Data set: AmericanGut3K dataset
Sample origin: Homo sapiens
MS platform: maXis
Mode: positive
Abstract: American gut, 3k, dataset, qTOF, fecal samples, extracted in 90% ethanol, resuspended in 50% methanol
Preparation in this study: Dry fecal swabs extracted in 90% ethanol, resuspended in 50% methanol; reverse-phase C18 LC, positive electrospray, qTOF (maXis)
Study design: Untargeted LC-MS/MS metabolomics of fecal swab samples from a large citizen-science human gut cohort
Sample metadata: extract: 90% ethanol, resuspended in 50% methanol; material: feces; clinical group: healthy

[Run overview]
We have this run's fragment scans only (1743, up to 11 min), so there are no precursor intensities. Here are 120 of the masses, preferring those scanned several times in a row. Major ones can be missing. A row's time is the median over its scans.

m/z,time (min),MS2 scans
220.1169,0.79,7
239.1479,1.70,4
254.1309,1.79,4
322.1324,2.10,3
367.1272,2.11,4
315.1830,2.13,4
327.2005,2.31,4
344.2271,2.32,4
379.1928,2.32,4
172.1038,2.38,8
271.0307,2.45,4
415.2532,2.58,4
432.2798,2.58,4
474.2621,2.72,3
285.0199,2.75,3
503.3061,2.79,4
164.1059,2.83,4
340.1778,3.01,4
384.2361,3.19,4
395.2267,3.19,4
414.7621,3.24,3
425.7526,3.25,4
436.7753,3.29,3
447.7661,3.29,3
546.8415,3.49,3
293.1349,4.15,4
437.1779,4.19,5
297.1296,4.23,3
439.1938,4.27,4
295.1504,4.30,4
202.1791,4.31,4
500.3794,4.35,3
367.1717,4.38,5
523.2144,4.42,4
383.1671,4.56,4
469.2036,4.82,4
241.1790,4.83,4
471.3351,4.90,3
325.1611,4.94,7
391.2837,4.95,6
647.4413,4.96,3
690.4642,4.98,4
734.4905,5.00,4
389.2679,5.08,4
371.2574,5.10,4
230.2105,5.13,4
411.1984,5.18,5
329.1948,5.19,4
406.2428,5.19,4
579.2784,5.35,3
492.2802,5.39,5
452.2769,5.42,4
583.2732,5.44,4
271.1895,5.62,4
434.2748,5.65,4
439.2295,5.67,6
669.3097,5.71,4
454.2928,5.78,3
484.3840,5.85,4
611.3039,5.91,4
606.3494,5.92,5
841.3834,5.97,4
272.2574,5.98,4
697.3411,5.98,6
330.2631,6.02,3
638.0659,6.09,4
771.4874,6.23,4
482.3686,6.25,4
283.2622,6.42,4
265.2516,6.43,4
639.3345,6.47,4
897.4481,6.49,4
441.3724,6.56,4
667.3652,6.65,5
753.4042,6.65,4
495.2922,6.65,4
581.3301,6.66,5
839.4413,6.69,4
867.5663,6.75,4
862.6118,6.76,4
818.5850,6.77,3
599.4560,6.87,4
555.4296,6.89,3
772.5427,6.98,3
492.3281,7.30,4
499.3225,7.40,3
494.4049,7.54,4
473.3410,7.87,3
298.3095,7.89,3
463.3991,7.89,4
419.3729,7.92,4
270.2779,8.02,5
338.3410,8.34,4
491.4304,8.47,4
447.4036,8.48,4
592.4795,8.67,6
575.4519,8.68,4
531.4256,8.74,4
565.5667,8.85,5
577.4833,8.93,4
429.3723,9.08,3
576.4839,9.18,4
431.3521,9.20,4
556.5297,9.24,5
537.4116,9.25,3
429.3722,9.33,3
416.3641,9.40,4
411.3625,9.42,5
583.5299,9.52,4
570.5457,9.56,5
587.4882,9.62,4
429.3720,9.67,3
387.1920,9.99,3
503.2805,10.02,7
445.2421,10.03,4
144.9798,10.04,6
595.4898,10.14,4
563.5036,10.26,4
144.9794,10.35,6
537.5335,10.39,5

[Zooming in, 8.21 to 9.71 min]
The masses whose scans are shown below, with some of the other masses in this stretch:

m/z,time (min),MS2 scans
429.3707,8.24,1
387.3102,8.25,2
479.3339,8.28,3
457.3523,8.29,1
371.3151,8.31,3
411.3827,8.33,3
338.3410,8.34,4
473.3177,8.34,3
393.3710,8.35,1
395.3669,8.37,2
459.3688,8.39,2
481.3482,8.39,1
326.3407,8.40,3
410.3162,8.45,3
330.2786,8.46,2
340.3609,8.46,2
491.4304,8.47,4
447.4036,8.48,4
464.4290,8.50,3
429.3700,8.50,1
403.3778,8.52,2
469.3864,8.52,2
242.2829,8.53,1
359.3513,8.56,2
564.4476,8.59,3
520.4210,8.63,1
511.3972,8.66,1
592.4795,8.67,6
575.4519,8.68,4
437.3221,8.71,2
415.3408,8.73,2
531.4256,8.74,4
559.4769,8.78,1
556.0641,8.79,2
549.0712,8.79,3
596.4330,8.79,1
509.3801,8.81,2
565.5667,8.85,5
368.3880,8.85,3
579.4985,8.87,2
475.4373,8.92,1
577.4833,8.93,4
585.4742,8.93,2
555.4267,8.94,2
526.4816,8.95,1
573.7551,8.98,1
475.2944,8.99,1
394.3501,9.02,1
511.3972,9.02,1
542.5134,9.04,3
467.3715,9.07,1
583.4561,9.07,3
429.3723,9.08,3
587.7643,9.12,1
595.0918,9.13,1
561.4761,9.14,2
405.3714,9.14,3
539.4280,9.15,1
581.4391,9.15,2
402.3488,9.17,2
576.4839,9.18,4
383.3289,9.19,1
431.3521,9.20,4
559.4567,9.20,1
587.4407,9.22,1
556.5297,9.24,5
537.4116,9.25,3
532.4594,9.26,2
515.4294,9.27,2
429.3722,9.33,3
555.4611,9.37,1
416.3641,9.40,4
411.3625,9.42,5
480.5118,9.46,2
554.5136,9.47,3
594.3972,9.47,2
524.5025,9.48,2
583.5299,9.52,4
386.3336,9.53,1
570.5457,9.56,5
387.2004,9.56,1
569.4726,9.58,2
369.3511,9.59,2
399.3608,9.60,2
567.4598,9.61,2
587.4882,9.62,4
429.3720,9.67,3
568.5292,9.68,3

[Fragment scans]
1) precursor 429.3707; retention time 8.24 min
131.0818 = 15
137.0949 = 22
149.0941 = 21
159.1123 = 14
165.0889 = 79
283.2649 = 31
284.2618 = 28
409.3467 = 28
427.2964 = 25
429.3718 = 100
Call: The ion is C29H49O2+. This scan alone may not settle the call. Some main peaks are unassigned, so the spectrum may be mixed.

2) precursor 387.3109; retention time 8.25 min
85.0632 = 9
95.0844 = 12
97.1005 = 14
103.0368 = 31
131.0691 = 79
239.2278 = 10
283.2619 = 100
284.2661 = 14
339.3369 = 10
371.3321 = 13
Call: Best ion formula, uncertain: C22H43O5+.
Annotated peaks: 283.2619: C18H35O2+; 131.0691: C6H11O3+; 97.1005: C7H13+; 95.0844: C7H11+

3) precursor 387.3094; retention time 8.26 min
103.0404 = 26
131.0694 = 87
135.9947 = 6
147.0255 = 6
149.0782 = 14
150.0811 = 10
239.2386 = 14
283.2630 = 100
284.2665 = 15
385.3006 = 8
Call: Best ion formula, uncertain: C22H43O5+.
Annotated peaks: 283.2630: C18H35O2+; 131.0694: C6H11O3+

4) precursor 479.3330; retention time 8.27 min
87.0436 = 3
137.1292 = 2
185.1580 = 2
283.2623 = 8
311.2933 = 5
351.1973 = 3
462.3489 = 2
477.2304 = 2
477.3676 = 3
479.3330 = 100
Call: Best ion formula, uncertain: C26H48NaO6+. This ion alone may not settle the call.

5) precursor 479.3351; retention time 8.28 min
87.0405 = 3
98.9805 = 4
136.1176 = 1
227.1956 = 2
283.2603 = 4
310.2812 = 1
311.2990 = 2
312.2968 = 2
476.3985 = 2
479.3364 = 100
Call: Best ion formula, uncertain: C26H48NaO6+. This ion alone may not settle the call.

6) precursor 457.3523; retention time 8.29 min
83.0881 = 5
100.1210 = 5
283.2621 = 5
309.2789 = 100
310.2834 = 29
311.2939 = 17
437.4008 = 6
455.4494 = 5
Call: Best ion formula, uncertain: C26H49O6+.
Annotated peaks: 311.2939: C20H39O2+; 309.2789: C20H37O2+; 283.2621: C18H35O2+

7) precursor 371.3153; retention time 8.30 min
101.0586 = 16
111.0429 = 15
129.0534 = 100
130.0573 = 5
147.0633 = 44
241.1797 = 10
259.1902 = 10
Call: Likely Di(2-ethylhexyl) adipate, CCCCC(CC)COC(=O)CCCCC(=O)OCC(CC)CCCC (C22H42O4, [M+H]+). Class: Fatty Acyls.
Ranked candidates for C22H42O4 [M+H]+: Di(2-ethylhexyl) adipate, CCCCC(CC)COC(=O)CCCCC(=O)OCC(CC)CCCC, p=0.71; bis(2,2,4-trimethylpentyl) hexanedioate, CC(C)CC(C)(C)COC(=O)CCCCC(=O)OCC(C)(C)CC(C)C, p=0.05; Dioctyl adipate, CCCCCCCCOC(=O)CCCCC(=O)OCCCCCCCC, p=0.04; something else, p=0.20
Annotated peaks: 259.1902: C14H27O4+ (*OC(=O)CCCCC(=O)OCC(CC)CCCC); 241.1797: C14H25O3+ (*C(=O)CCCCC(=O)OCC(CC)CCCC); 129.0534: C6H9O3+; 111.0429: C6H7O2+; 101.0586: C5H9O2+

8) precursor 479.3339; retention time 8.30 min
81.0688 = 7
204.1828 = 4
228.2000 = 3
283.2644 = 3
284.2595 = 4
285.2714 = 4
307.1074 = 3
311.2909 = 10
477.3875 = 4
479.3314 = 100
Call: Best ion formula, uncertain: C26H48NaO6+. This ion alone may not settle the call.

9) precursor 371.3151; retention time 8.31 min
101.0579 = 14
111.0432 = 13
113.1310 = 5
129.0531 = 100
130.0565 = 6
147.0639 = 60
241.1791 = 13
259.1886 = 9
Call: The ion is C22H43O4+. This scan alone may not settle the call.

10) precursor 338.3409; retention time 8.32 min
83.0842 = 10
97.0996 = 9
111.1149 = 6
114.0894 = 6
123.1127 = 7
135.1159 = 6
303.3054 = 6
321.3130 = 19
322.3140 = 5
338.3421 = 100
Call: The ion is C22H44NO+. This scan alone may not settle the call.

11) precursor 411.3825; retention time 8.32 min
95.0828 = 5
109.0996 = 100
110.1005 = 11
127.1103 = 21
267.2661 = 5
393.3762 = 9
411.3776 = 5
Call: Best ion formula, uncertain: C26H51O3+. This scan alone may not settle the call. Some main peaks are unassigned, so the spectrum may be mixed.

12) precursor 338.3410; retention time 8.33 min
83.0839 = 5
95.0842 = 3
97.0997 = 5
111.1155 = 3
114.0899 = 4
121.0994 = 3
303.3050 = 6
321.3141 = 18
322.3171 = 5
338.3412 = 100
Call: Tentatively the lipid FA 22:1 amide (C22H43NO, [M+H]+). This scan alone may not settle the call.
Annotated peaks: 338.3412: C22H44NO+ precursor; 321.3141: C22H41O+; 303.3050: C22H39+

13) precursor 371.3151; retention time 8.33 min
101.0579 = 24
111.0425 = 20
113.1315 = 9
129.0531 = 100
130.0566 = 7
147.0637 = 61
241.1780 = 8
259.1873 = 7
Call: The ion is C22H43O4+. This scan alone may not settle the call. Some main peaks are unassigned, so the spectrum may be mixed.

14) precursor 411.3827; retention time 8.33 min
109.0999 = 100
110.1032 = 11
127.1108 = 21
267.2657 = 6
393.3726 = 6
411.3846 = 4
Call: The ion is C26H51O3+. This scan alone may not settle the call.

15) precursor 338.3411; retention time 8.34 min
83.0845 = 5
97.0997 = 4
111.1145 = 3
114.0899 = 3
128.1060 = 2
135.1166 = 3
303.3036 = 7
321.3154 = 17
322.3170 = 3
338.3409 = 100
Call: Tentatively the lipid FA 22:1 amide (C22H43NO, [M+H]+).
Annotated peaks: 338.3409: C22H44NO+ precursor; 321.3154: C22H41O+; 303.3036: C22H39+; 135.1166: C10H15+; 128.1060: C7H14NO+; 83.0845: C6H11+

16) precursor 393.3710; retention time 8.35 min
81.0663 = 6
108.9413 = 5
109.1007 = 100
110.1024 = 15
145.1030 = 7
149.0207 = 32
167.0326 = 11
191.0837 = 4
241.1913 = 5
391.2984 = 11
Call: Best ion formula, uncertain: C26H49O2+. This scan alone may not settle the call.
Annotated peaks: 109.1007: C8H13+

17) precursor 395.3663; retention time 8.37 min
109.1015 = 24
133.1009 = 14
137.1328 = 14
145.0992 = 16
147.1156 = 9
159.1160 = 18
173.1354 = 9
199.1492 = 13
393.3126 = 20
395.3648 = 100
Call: Best ion formula, uncertain: C29H47+.

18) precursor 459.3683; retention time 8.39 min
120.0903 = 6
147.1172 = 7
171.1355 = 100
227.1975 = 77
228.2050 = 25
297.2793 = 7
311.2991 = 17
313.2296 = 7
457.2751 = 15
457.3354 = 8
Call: Best ion formula, uncertain: C26H51O6+. This scan alone may not settle the call. Some main peaks are unassigned, so the spectrum may be mixed.

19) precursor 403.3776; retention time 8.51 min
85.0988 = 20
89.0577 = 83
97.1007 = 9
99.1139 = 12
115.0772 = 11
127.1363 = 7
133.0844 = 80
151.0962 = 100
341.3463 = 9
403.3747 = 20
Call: Ion C24H51O4+, likely [M+H]+ of C24H50O4; structure open.

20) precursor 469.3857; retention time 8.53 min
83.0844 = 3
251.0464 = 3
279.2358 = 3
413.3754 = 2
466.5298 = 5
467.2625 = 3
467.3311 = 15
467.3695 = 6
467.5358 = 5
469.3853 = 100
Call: Best ion formula, uncertain: C26H54NaO5+. This ion alone may not settle the call.

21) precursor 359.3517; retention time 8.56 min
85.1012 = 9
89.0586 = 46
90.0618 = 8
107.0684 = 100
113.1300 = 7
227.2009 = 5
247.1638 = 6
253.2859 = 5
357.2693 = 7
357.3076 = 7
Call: The ion is C22H47O3+. This scan alone may not settle the call. Some main peaks are unassigned, so the spectrum may be mixed.

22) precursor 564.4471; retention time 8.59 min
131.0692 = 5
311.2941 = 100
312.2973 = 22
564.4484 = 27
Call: Ion C30H62NO8+, likely [M+NH4]+ of C30H58O8; structure open.
Ranked candidates for C30H58O8 [M+NH4]+: CCCCCCCCCCCCCCCCCC(=O)OCCOCCOCCOCCOCC(=O)OCC (in silico), p=0.14; CCCCCCCCCCCCCCCCCC(=O)OCCOCCOCCOCCOCCC(=O)OC, p=0.07; something else, p=0.79
Annotated peaks: 564.4484: C30H62NO8+ precursor; 311.2941: C20H39O2+; 131.0692: C6H11O3+

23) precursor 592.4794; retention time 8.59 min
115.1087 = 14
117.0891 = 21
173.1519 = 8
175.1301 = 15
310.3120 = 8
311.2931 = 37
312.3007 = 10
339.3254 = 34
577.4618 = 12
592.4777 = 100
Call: Best ion formula, uncertain: C32H66NO8+. This scan alone may not settle the call.
Annotated peaks: 592.4777: C32H66NO8+ precursor; 339.3254: C22H43O2+; 311.2931: C20H39O2+

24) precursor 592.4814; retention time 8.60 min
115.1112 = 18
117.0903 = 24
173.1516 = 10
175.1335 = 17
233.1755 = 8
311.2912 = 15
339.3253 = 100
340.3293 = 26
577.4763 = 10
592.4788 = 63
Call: Best ion formula, uncertain: C32H66NO8+. This scan alone may not settle the call.
Annotated peaks: 592.4788: C32H66NO8+ precursor; 339.3253: C22H43O2+; 233.1755: C12H25O4+; 175.1335: C9H19O3+; 117.0903: C6H13O2+; 115.1112: C7H15O+

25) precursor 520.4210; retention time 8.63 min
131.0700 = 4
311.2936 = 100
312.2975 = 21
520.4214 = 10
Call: Ion C28H58NO7+, likely [M+NH4]+ of C28H54O7; structure open.
Ranked candidates for C28H54O7 [M+NH4]+: CCCCCCCCCCCCCCCCCC(=O)OCCOCCOCCOCC(=O)OCC (in silico), p=0.18; something else, p=0.82
Annotated peaks: 520.4214: C28H58NO7+ precursor; 311.2936: C20H39O2+; 131.0700: C6H11O3+

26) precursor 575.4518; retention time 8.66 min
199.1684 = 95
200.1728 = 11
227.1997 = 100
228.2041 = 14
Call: Likely CCCCCCCCCCCC(=O)OCCOCCOCCOCCOCCOC(=O)CCCCCCCCC or a close isomer (C32H62O8, [M+H]+). Class: Glycerolipids.
Annotated peaks: 227.1997: C14H27O2+; 199.1684: C12H23O2+

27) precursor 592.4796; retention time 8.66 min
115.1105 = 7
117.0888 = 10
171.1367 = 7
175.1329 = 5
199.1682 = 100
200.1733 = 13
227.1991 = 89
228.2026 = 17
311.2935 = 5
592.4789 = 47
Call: Elutes with scan 26, and the two masses fit one molecule, C32H62O8, as [M+H]+ there and [M+NH4]+ here. The ion is then C32H66NO8+.
Annotated peaks: 592.4789: C32H66NO8+ precursor; 311.2935: C20H39O2+; 227.1991: C14H27O2+; 199.1682: C12H23O2+; 175.1329: C9H19O3+; 171.1367: C10H19O2+; 115.1105: C7H15O+

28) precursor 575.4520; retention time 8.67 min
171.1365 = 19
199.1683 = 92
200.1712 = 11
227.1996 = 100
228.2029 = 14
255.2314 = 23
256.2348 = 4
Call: Likely CCCCCCCCCCCC(=O)OCCOCCOCCOCCOCCOC(=O)CCCCCCCCC or a close isomer (C32H62O8, [M+H]+). Class: Glycerolipids.
Annotated peaks: 255.2314: C16H31O2+; 227.1996: C14H27O2+; 199.1683: C12H23O2+

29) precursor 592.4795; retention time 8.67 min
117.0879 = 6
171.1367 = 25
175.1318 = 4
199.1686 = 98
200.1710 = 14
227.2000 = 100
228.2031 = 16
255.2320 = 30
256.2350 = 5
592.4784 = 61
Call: Elutes with scan 26, and the two masses fit one molecule, C32H62O8, as [M+H]+ there and [M+NH4]+ here. That would make the ion C32H66NO8+.
Annotated peaks: 592.4784: C32H66NO8+ precursor; 255.2320: C16H31O2+; 227.2000: C14H27O2+; 199.1686: C12H23O2+; 175.1318: C9H19O3+; 171.1367: C10H19O2+

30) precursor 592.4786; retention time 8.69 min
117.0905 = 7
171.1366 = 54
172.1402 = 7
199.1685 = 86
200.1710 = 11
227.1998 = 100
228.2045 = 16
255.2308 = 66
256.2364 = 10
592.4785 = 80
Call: Elutes with scan 26, and the two masses fit one molecule, C32H62O8, as [M+H]+ there and [M+NH4]+ here. That would make the ion C32H66NO8+.
Annotated peaks: 592.4785: C32H66NO8+ precursor; 255.2308: C16H31O2+; 227.1998: C14H27O2+; 199.1685: C12H23O2+; 171.1366: C10H19O2+; 117.0905: C6H13O2+

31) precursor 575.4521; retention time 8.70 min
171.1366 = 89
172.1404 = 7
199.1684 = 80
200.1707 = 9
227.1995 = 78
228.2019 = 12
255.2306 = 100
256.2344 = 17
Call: Best ion formula, uncertain: C32H63O8+.
Ranked candidates for C32H62O8 [M+H]+: CCCCCCCCCCCCCC(=O)OCCOCCOCCOCCOCCOC(=O)CCCCCCC (in silico), p=0.16; something else, p=0.84
Annotated peaks: 255.2306: C16H31O2+; 227.1995: C14H27O2+; 199.1684: C12H23O2+; 171.1366: C10H19O2+

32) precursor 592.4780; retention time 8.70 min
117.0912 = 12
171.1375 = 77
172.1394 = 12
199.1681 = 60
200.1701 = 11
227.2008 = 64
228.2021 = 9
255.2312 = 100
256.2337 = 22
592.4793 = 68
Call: Appears at about the same time as scan 26, and the two masses fit one molecule, C32H62O8, as [M+H]+ there and [M+NH4]+ here. So this ion is probably C32H66NO8+.
Ranked candidates for C32H62O8 [M+NH4]+: CCCCCCCCCCCCCC(=O)OCCOCCOCCOCCOCCOC(=O)CCCCCCC (in silico), p=0.20; CCCCCCCCCCCC(=O)OCCOCCOCCOCCOCCOC(=O)CCCCCCCCC, p=0.04; something else, p=0.76
Annotated peaks: 592.4793: C32H66NO8+ precursor; 255.2312: C16H31O2+; 227.2008: C14H27O2+; 199.1681: C12H23O2+; 171.1375: C10H19O2+; 117.0912: C6H13O2+

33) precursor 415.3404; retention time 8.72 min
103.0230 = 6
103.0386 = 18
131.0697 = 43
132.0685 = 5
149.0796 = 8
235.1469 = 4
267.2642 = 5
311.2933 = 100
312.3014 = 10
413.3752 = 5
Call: Best ion formula, uncertain: C24H47O5+.
Annotated peaks: 311.2933: C20H39O2+; 149.0796: C6H13O4+; 131.0697: C6H11O3+; 103.0386: C4H7O3+

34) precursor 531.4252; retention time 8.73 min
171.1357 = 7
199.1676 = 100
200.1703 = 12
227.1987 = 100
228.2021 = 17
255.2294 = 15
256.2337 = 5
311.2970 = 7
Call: The ion is C30H59O7+. This scan alone may not settle the call.
Annotated peaks: 227.1987: C14H27O2+; 199.1676: C12H23O2+

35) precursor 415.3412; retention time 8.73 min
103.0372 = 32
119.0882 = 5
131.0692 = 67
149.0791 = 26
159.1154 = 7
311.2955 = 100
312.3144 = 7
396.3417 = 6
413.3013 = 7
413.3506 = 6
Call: Best ion formula, uncertain: C24H47O5+.
Annotated peaks: 311.2955: C20H39O2+; 131.0692: C6H11O3+

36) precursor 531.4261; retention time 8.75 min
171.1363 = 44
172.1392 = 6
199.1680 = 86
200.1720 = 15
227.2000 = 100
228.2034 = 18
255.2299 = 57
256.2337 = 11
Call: Best ion formula, uncertain: C30H59O7+.
Ranked candidates for C30H58O7 [M+H]+: CCCCCCCCCCCC(=O)OCCOCCOCCOCCOC(=O)CCCCCCCCC, p=0.48; something else, p=0.52
Annotated peaks: 255.2299: C16H31O2+; 227.2000: C14H27O2+; 199.1680: C12H23O2+

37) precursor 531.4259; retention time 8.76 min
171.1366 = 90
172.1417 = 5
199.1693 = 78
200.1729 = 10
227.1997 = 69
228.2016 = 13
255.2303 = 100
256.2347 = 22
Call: Best ion formula, uncertain: C30H59O7+.
Ranked candidates for C30H58O7 [M+H]+: CCCCCCCCCCCC(=O)OCCOCCOCCOCCOC(=O)CCCCCCCCC, p=0.48; something else, p=0.52
Annotated peaks: 255.2303: C16H31O2+; 227.1997: C14H27O2+; 199.1693: C12H23O2+; 171.1366: C10H19O2+

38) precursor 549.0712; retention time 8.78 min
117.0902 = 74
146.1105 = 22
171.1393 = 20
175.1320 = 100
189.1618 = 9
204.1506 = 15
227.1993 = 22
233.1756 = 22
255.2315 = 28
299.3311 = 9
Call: Formula: undetermined. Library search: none.

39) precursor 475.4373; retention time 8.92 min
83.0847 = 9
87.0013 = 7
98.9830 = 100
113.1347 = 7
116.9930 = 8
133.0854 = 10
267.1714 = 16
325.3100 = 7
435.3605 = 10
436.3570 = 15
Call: Fragments with one fitting formula: 83.0847 C6H11+. Formula: undetermined. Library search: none.

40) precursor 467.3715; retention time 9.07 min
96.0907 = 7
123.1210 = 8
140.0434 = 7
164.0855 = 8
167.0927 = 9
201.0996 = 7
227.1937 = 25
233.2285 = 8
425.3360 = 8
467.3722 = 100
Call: Formula: undetermined. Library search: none.

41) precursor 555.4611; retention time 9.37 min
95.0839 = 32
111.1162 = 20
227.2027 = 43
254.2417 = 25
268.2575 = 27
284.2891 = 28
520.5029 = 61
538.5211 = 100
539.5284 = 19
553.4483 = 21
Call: Best ion formula, uncertain: C33H63O6+. Some main peaks are unassigned, so the spectrum may be mixed.

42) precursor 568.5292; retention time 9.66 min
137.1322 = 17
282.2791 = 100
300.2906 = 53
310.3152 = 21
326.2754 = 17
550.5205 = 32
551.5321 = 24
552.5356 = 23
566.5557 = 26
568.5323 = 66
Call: The ion is C35H70NO4+.
Annotated peaks: 568.5323: C35H70NO4+ precursor; 550.5205: C35H68NO3+; 300.2906: C18H38NO2+; 282.2791: C18H36NO+; 137.1322: C10H17+

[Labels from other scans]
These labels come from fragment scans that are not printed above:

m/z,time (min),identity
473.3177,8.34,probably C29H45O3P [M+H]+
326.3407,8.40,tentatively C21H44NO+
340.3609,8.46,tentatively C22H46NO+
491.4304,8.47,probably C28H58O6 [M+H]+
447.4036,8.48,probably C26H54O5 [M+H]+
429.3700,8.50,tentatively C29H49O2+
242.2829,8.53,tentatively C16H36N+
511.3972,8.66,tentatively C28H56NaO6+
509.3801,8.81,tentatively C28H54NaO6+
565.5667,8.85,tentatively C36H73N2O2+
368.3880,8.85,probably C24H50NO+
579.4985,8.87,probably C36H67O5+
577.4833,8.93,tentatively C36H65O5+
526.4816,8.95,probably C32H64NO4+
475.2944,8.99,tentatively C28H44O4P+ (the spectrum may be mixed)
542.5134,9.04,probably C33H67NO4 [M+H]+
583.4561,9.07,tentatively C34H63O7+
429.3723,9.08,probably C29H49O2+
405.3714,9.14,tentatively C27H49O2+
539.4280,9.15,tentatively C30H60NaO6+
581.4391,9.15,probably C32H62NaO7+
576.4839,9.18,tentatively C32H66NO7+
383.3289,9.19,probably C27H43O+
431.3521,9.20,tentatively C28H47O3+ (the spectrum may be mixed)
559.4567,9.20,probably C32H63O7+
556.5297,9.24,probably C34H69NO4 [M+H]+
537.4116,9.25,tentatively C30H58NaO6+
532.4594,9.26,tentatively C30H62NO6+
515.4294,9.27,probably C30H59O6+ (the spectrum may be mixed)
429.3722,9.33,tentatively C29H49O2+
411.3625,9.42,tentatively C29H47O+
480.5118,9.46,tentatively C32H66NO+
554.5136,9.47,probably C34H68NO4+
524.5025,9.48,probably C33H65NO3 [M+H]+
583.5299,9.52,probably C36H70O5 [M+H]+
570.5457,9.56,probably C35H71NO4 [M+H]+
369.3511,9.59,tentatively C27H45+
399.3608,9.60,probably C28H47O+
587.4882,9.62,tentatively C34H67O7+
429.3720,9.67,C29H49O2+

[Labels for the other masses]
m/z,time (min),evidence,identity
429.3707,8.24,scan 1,probably C29H49O2+ (the spectrum may be mixed)
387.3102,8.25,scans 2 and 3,tentatively C22H43O5+
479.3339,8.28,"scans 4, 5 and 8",tentatively C26H48NaO6+
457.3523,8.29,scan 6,tentatively C26H49O6+
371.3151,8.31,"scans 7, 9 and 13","likely Di(2-ethylhexyl) adipate, C22H42O4 [M+H]+, usually a lab contaminant"
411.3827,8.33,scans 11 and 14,tentatively C26H51O3+ (the spectrum may be mixed)
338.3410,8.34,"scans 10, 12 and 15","tentatively FA 22:1 amide, C22H43NO [M+H]+, usually a lab contaminant"
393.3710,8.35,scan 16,tentatively C26H49O2+
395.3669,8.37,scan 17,tentatively C29H47+
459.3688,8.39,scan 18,tentatively C26H51O6+ (the spectrum may be mixed)
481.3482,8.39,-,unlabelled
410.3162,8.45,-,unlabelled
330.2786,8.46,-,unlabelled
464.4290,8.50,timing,probably [M+NH4]+ of the molecule that gives 447.4036 (C26H54O5)
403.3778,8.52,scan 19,probably C24H50O4 [M+H]+
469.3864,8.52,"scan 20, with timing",probably [M+Na]+ of the molecule that gives 447.4036 (C26H54O5)
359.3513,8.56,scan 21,probably C22H47O3+ (the spectrum may be mixed)
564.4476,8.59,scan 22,probably C30H58O8 [M+NH4]+
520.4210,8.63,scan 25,probably C28H54O7 [M+NH4]+
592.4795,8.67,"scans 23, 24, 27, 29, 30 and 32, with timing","probably [M+NH4]+ of the molecule that gives 575.4519 (C32H62O8), usually a lab contaminant"
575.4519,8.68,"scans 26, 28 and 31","likely CCCCCCCCCCCC(=O)OCCOCCOCCOCCOCCOC(=O)CCCCCCCCC or an isomer, C32H62O8 [M+H]+, usually a lab contaminant"
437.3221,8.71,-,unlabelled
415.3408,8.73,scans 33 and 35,tentatively C24H47O5+
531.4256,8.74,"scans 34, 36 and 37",probably C30H59O7+
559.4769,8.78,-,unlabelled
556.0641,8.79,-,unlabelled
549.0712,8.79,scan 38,unlabelled
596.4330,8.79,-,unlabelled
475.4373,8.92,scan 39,unlabelled
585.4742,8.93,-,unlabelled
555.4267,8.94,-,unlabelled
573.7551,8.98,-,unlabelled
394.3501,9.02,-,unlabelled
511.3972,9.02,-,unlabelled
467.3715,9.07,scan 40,unlabelled
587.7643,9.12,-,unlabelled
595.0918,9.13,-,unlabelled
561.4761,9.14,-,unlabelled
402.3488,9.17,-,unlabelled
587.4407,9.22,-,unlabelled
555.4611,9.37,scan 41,tentatively C33H63O6+ (the spectrum may be mixed)
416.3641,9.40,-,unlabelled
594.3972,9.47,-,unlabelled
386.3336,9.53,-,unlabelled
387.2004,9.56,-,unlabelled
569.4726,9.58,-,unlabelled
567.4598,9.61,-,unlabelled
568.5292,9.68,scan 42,C35H70NO4+

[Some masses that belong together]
- At 8.48 min, 3 masses probably come from one molecule, C26H54O5: 447.4036 [M+H]+, 469.3864 [M+Na]+ and 464.4290 [M+NH4]+.
- At 8.68 min, 2 masses probably come from one molecule, likely CCCCCCCCCCCC(=O)OCCOCCOCCOCCOCCOC(=O)CCCCCCCCC or an isomer (C32H62O8), usually a lab contaminant: 575.4519 [M+H]+ and 592.4795 [M+NH4]+.